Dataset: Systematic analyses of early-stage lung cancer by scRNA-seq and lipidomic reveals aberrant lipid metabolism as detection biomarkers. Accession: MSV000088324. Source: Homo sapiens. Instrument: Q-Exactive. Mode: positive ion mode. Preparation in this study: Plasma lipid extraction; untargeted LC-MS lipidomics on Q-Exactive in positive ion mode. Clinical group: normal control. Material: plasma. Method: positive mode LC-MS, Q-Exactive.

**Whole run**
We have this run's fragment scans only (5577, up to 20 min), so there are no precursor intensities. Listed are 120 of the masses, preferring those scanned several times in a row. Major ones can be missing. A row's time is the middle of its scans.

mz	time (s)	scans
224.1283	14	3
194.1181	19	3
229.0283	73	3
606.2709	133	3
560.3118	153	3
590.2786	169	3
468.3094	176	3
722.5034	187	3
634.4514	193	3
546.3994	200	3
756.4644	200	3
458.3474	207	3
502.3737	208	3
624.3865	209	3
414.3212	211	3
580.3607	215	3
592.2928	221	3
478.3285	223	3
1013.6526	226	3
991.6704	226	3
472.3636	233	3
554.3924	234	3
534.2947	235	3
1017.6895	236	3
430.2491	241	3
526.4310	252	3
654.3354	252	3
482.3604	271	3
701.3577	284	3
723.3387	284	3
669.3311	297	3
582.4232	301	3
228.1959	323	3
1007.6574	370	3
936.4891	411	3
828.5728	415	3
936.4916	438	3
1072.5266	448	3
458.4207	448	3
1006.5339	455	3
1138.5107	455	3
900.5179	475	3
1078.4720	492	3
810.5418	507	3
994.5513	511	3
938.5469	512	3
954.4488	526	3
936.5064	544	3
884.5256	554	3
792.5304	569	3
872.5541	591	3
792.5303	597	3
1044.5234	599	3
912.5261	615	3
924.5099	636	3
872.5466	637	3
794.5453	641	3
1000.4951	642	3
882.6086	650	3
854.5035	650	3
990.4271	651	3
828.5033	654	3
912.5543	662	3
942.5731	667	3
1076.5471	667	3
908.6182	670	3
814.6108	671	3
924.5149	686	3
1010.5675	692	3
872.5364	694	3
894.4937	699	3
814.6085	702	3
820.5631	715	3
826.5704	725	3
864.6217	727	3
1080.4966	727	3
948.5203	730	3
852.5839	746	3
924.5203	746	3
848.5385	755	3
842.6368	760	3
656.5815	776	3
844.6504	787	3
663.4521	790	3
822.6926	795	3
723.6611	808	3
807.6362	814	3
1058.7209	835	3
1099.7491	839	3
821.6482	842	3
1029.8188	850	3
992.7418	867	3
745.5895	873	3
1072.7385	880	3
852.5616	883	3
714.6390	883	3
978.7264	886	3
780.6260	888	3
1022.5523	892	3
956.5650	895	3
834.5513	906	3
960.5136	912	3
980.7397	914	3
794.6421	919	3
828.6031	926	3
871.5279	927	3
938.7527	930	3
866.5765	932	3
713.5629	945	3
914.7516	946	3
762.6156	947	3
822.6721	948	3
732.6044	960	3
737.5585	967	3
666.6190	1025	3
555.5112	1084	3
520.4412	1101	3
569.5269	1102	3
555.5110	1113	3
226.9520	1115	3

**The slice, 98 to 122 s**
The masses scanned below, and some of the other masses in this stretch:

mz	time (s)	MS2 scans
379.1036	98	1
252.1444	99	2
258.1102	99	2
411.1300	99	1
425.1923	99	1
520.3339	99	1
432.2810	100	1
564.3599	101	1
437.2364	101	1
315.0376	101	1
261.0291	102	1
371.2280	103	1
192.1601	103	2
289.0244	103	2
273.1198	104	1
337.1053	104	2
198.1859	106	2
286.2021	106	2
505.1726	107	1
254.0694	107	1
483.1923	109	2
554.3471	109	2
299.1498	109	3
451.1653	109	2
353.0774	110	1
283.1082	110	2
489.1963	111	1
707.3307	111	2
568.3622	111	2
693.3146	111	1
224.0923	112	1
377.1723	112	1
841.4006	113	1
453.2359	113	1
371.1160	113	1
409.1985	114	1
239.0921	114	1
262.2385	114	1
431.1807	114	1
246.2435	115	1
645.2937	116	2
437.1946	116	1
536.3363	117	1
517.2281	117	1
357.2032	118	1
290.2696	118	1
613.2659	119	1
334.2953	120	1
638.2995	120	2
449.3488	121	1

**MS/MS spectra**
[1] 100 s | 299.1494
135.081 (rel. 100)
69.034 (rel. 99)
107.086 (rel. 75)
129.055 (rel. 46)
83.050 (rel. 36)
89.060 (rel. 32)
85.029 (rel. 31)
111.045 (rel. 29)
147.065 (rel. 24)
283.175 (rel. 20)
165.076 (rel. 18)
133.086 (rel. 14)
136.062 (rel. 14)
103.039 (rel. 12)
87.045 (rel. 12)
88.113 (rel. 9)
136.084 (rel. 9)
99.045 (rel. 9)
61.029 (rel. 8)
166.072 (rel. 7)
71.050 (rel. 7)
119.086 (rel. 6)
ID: C15H23O6+; most likely C15H22O6 as [M+H]+. No structure assigned.
Peak assignments:
  165.076 = C6H13O5+ loss of C9H10O
  147.065 = C6H11O4+ loss of C9H12O2
  135.081 = C9H11O+ loss of C6H12O5
  133.086 = C6H13O3+ loss of C9H10O3
  129.055 = C6H9O3+ loss of C9H14O3
  119.086 = C9H11+ loss of C6H12O6
  111.045 = C6H7O2+ loss of C9H16O4
  107.086 = C8H11+ loss of C7H12O6
  103.039 = C4H7O3+ loss of C11H16O3
  99.045 = C5H7O2+
  89.060 = C4H9O2+
  87.045 = C4H7O2+
  85.029 = C4H5O2+
  83.050 = C5H7O+
  71.050 = C4H7O+
  69.034 = C4H5O+
  61.029 = C2H5O2+
Candidates for C15H22O6 [M+H]+, with the chance of each:
  0.14 Cc1ccc(C2OCC(O)C(C(O)C(O)CO)O2)cc1C
  0.11 Cc1ccc(C2OC(CO)C(O)C(C(O)CO)O2)cc1C
  0.05 Cc1ccc(C2OCC(O)C(C(O)C(O)CO)O2)c(C)c1
  0.70 none of these

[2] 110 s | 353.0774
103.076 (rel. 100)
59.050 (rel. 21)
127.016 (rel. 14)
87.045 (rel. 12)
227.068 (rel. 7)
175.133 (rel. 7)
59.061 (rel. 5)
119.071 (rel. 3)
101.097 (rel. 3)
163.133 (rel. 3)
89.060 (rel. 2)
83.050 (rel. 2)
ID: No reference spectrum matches. Tentative formulas, best first: C13H18N2NaO6S+ 0.08. By mass alone: 87.045 C4H7O2+, 59.061 C2H7N2+, 59.050 C3H7O+.

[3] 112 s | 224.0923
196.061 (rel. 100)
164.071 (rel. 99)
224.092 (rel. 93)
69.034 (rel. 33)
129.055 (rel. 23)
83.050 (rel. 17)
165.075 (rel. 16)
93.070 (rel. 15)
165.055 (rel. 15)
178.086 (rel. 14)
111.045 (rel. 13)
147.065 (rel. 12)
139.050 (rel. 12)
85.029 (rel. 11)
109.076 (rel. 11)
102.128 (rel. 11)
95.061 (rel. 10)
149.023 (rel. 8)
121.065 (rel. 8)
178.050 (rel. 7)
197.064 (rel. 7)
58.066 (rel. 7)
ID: Tentative composition C11H14NO4+.
Peak assignments:
  224.092 = C11H14NO4+ precursor
  196.061 = C9H10NO4+ loss of C2H4
  178.086 = C10H12NO2+ loss of CH2O2
  178.050 = C9H8NO3+ loss of C2H6O
  165.055 = C9H9O3+ loss of C2H5NO
  164.071 = C9H10NO2+ loss of C2H4O2
  149.023 = C8H5O3+ loss of C3H9NO
  147.065 = C6H11O4+ loss of C5H3N
  129.055 = C6H9O3+ loss of C5H5NO
  121.065 = C8H9O+ loss of C3H5NO3
  111.045 = C6H7O2+ loss of C5H7NO2
  93.070 = C7H9+ loss of C4H5NO4
  85.029 = C4H5O2+ loss of C7H9NO2
  83.050 = C5H7O+ loss of C6H7NO3
  69.034 = C4H5O+ loss of C7H9NO3
  58.066 = C3H8N+ loss of C8H6O4

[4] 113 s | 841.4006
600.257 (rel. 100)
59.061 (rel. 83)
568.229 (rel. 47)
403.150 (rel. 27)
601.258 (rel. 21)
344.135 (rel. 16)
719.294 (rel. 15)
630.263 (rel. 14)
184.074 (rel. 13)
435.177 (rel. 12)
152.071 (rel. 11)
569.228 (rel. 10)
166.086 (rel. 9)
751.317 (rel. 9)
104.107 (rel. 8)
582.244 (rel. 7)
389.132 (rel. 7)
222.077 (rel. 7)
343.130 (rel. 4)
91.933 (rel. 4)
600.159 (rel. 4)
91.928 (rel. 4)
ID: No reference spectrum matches. No formula scored well. By mass alone: 104.107 C5H14NO+, 59.061 C2H7N2+.

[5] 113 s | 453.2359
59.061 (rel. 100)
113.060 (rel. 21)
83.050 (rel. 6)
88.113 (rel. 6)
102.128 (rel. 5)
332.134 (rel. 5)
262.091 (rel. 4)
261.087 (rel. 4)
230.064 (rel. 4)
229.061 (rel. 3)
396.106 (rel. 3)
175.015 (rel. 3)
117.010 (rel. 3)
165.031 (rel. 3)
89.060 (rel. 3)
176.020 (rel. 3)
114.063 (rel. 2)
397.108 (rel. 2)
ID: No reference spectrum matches. No formula scored well. By mass alone: 102.128 C6H16N+, 88.113 C5H14N+, 59.061 C2H7N2+.

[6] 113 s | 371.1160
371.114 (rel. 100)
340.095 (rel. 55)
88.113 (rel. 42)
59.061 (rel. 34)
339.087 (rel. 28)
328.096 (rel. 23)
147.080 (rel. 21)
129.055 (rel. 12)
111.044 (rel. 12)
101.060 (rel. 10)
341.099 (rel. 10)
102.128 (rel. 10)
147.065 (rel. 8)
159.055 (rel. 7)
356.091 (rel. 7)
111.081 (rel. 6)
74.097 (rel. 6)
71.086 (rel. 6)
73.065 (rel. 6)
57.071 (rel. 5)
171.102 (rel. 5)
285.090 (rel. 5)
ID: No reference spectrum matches. No formula scored well. By mass alone: 102.128 C6H16N+, 88.113 C5H14N+, 74.097 C4H12N+, 71.086 C5H11+, 59.061 C2H7N2+, 57.071 C4H9+.

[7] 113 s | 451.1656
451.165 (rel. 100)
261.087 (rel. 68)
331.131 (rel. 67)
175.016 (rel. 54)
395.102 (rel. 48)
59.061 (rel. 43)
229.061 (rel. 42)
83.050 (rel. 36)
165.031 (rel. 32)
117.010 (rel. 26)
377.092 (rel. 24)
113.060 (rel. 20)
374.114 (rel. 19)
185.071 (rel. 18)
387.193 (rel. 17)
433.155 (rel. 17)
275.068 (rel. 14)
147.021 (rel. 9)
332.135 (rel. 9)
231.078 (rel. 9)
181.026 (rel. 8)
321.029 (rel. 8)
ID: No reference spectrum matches. Tentative formulas, best first: C21H28N2O7P+ 0.13. Neutral losses: H2O to 433.155. By mass alone: 59.061 C2H7N2+.

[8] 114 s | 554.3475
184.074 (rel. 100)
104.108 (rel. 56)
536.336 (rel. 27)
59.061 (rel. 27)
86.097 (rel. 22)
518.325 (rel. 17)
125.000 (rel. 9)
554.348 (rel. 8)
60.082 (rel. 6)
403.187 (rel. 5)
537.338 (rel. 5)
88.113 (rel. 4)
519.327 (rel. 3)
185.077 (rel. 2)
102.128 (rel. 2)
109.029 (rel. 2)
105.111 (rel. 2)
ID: Tentatively the lipid PC 18:0;O (C26H52NO9P, [M+H]+).
Peak assignments:
  554.348 = C26H53NO9P+ precursor
  536.336 = C26H51NO8P+ loss of H2O
  518.325 = C26H49NO7P+ loss of 2 H2O
  125.000 = C2H6O4P+
  104.108 = C5H14NO+
  86.097 = C5H12N+
  60.082 = C3H10N+

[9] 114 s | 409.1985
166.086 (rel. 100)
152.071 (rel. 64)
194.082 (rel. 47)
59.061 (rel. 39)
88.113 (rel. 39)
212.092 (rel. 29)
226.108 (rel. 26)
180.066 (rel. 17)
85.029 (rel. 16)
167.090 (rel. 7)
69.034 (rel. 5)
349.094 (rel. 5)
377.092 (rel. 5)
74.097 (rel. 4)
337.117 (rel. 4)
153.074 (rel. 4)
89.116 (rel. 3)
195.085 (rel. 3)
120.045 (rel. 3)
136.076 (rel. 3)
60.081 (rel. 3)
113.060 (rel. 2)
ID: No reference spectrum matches. Tentative formulas, best first: C19H26N6NaO3+ 0.26. By mass alone: 88.113 C5H14N+, 85.029 C4H5O2+, 69.034 C4H5O+, 59.061 C2H7N2+. Possible markers: 85.029 (the acylcarnitine marker).

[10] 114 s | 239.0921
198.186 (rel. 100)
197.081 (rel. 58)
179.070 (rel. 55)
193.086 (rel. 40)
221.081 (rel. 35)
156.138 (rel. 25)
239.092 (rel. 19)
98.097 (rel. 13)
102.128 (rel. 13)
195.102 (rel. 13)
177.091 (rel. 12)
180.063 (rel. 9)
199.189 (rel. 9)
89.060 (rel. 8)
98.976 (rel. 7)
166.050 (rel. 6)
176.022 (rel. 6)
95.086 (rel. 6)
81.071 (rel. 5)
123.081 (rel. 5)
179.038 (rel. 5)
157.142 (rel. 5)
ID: C12H15O5+; most likely C12H14O5 as [M+H]+. No structure assigned.
Peak assignments:
  239.092 = C12H15O5+ precursor
  221.081 = C12H13O4+ loss of H2O
  197.081 = C10H13O4+ loss of C2H2O
  195.102 = C11H15O3+ loss of CO2
  193.086 = C11H13O3+ loss of CH2O2
  179.070 = C10H11O3+ loss of C2H4O2
  177.091 = C11H13O2+ loss of CH2O3
  123.081 = C8H11O+ loss of C4H4O4
  95.086 = C7H11+ loss of C5H4O5
  89.060 = C4H9O2+ loss of C8H6O3
  81.071 = C6H9+ loss of C6H6O5

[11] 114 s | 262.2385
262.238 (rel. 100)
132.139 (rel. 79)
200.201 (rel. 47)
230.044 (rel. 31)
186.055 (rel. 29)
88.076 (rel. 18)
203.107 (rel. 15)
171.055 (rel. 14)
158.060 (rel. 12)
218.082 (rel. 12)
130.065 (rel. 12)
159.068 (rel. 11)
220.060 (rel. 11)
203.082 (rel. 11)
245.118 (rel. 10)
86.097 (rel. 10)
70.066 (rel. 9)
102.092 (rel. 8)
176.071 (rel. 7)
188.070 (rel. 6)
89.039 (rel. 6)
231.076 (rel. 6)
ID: Tentative composition C14H32NO3+.

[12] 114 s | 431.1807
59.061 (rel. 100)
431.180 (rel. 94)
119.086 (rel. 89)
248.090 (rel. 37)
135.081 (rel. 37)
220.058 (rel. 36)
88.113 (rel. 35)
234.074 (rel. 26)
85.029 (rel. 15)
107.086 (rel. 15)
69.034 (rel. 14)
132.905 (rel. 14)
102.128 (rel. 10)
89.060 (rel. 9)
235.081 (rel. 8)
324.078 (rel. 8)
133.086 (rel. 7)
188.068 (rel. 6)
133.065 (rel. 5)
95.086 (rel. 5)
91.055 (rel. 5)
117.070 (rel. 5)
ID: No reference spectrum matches. Tentative formulas, best first: C22H27N2O7+ 0.27. By mass alone: 119.086 C9H11+, 107.086 C8H11+, 102.128 C6H16N+, 95.086 C7H11+, 91.055 C7H7+, 89.060 C4H9O2+, 88.113 C5H14N+, 85.029 C4H5O2+, 59.061 C2H7N2+.

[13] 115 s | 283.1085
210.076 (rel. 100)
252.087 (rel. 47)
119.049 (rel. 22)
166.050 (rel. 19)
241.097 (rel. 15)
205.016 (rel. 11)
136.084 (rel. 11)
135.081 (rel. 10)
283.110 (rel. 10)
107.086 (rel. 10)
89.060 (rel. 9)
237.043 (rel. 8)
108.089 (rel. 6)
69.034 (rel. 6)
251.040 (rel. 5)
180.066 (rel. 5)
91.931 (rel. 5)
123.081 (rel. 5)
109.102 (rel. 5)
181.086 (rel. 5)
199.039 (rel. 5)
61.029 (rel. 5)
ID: Tentative composition C16H15N2O3+. A better scan would help confirm this. Some main peaks are unassigned, so the spectrum may be mixed.

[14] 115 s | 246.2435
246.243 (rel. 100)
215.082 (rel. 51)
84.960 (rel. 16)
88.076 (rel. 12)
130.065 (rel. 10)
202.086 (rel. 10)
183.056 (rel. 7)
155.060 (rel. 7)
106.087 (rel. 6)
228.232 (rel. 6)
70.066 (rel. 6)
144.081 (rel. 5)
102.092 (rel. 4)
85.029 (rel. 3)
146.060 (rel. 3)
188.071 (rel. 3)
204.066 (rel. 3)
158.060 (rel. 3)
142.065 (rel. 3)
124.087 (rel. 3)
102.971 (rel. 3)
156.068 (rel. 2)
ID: The ion is C14H32NO2+. A better scan would help confirm this.

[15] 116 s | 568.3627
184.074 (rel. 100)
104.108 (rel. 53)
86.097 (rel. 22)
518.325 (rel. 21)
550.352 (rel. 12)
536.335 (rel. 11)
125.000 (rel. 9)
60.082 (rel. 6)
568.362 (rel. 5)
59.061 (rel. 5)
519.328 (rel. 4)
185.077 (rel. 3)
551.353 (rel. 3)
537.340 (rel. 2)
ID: C27H55NO9P+; most likely C27H54NO9P as [M+H]+. No structure assigned.
Peak assignments:
  568.362 = C27H55NO9P+ precursor
  550.352 = C27H53NO8P+ loss of H2O
  536.335 = C26H51NO8P+ loss of CH4O
  518.325 = C26H49NO7P+
  125.000 = C2H6O4P+
  104.108 = C5H14NO+
  86.097 = C5H12N+
  60.082 = C3H10N+
Candidates for C27H54NO9P [M+H]+, with the chance of each:
  0.14 COC(=O)CCCCCCCCCCCCCCCCC(=O)OCC(O)COP(=O)([O-])OCC[N+](C)(C)C (in silico)
  0.86 none of these

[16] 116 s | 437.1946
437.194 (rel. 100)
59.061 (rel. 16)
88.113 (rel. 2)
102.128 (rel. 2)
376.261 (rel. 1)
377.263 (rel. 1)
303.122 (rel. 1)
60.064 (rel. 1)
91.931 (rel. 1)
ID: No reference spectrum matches. No formula scored well. By mass alone: 102.128 C6H16N+, 88.113 C5H14N+, 59.061 C2H7N2+.

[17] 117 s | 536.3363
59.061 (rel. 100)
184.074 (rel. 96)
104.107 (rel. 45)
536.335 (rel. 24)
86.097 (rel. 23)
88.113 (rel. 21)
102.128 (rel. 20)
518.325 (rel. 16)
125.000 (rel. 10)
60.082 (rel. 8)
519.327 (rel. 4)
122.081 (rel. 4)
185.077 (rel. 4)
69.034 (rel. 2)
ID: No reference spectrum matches. Tentative formulas, best first: C28H46N3O7+ 0.08. Neutral losses: H2O to 518.325. By mass alone: 104.107 C5H14NO+, 102.128 C6H16N+, 88.113 C5H14N+, 86.097 C5H12N+, 60.082 C3H10N+, 59.061 C2H7N2+. Possible markers: 104.107 (choline).

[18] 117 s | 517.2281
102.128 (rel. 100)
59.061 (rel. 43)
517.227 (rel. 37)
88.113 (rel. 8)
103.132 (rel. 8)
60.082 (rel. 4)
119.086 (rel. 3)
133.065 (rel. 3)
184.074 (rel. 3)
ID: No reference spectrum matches. No formula scored well. By mass alone: 102.128 C6H16N+, 88.113 C5H14N+, 59.061 C2H7N2+.

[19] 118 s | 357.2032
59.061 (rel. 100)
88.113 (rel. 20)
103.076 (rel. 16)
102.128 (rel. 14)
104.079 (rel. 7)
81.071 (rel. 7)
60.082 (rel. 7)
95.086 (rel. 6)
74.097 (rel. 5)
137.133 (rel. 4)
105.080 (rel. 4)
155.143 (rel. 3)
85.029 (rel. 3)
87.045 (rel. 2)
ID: Tentative composition C22H29O4+. A better scan would help confirm this. Some main peaks are unassigned, so the spectrum may be mixed.

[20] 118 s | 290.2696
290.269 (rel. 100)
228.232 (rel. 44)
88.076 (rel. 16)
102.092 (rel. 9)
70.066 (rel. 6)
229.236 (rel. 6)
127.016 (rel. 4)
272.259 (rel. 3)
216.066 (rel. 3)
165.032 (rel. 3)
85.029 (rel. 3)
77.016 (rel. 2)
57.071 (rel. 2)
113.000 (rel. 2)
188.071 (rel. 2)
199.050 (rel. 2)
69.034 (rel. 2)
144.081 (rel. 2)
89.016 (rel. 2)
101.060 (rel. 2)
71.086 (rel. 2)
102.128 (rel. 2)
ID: Tentatively 2-[decyl-[2-(2-hydroxyethoxy)ethyl]amino]ethanol, CCCCCCCCCCN(CCO)CCOCCO or a related isomer (C16H35NO3, [M+H]+).
Peak assignments:
  290.269 = C16H36NO3+ precursor
  272.259 = C16H34NO2+ loss of H2O
  228.232 = C14H30NO+ loss of C2H6O2
  102.092 = C5H12NO+ loss of C11H24O2
  88.076 = C4H10NO+
  85.029 = C4H5O2+
  70.066 = C4H8N+
  69.034 = C4H5O+
  57.071 = C4H9+

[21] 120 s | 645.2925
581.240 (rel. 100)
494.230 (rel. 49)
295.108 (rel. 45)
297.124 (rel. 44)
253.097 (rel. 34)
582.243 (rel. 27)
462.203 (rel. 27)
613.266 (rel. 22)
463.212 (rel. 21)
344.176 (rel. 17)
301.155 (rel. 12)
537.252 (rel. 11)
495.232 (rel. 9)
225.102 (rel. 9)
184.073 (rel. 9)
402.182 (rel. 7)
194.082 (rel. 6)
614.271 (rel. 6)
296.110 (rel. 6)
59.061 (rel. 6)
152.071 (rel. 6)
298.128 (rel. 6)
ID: C35H41N4O8+; most likely C35H40N4O8 as [M+H]+. No structure assigned.
Peak assignments:
  613.266 = C34H37N4O7+ loss of CH4O
  581.240 = C33H33N4O6+
  494.230 = C27H32N3O6+ loss of C8H9NO2
  462.203 = C26H28N3O5+ loss of C9H13NO3
  402.182 = C24H24N3O3+
  344.176 = C22H22N3O+
  301.155 = C17H21N2O3+
  297.124 = C17H17N2O3+
  295.108 = C17H15N2O3+
  253.097 = C15H13N2O2+
  194.082 = C10H12NO3+
  152.071 = C8H10NO2+
  59.061 = C2H7N2+
Candidates for C35H40N4O8 [M+H]+, with the chance of each:
  0.19 C=CC1=C(C)C(=C(OC)c2[nH]c(C(OC)c3[nH]c(C=C4NC(=O)C(C)=C4C=C)c(C)c3CCC(=O)O)c(CCC(=O)O)c2C)NC1=O
  0.81 none of these

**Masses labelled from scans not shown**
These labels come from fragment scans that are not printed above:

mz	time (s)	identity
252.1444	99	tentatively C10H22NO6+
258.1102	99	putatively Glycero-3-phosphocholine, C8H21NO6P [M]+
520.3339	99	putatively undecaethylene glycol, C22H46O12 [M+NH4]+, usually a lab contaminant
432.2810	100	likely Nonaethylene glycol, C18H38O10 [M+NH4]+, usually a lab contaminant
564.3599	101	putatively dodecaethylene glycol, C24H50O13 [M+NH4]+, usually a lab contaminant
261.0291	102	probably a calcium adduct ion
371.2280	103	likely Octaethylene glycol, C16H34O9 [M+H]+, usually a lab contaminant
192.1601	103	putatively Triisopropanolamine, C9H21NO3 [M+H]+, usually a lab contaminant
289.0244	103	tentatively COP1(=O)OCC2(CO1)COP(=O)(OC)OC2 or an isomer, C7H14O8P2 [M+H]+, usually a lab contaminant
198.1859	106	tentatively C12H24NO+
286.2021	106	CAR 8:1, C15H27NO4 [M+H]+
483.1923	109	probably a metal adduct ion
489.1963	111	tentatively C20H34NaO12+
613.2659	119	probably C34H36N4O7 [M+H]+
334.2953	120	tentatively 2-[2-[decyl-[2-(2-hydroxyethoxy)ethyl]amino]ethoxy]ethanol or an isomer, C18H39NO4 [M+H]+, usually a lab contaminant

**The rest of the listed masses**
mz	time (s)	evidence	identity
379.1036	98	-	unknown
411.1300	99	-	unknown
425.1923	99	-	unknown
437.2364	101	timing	probably [M+Na]+ of the molecule that gives 432.2810 (likely Nonaethylene glycol), usually a lab contaminant
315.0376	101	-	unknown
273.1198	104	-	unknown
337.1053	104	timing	probably [M+K]+ of the molecule that gives 299.1498 (C15H22O6)
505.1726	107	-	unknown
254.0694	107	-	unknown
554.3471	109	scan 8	tentatively PC 18:0;O, C26H52NO9P [M+H]+
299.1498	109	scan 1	probably C15H22O6 [M+H]+
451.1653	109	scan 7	unknown
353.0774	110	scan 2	unknown
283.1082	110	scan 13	tentatively C16H15N2O3+ (the spectrum may be mixed)
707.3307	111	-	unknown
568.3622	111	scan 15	probably C27H54NO9P [M+H]+
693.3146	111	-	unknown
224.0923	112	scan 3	tentatively C11H14NO4+
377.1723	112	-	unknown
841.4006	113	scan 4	unknown
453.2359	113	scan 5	unknown
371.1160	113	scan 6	unknown
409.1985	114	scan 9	unknown
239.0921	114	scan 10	probably C12H14O5 [M+H]+
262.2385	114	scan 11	tentatively C14H32NO3+
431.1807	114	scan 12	unknown
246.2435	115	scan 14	probably C14H32NO2+
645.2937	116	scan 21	probably C35H40N4O8 [M+H]+
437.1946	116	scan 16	unknown
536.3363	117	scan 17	unknown
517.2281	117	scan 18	unknown
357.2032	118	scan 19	tentatively C22H29O4+ (the spectrum may be mixed)
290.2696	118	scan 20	tentatively 2-[decyl-[2-(2-hydroxyethoxy)ethyl]amino]ethanol or an isomer, C16H35NO3 [M+H]+, usually a lab contaminant
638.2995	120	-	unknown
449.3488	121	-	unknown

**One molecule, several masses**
- At 100 s, 2 masses probably come from one molecule, likely Nonaethylene glycol (C18H38O10), usually a lab contaminant: 432.2810 [M+NH4]+ and 437.2364 [M+Na]+.
- At 109 s, 2 masses probably come from one molecule, C15H22O6: 299.1498 [M+H]+ and 337.1053 [M+K]+.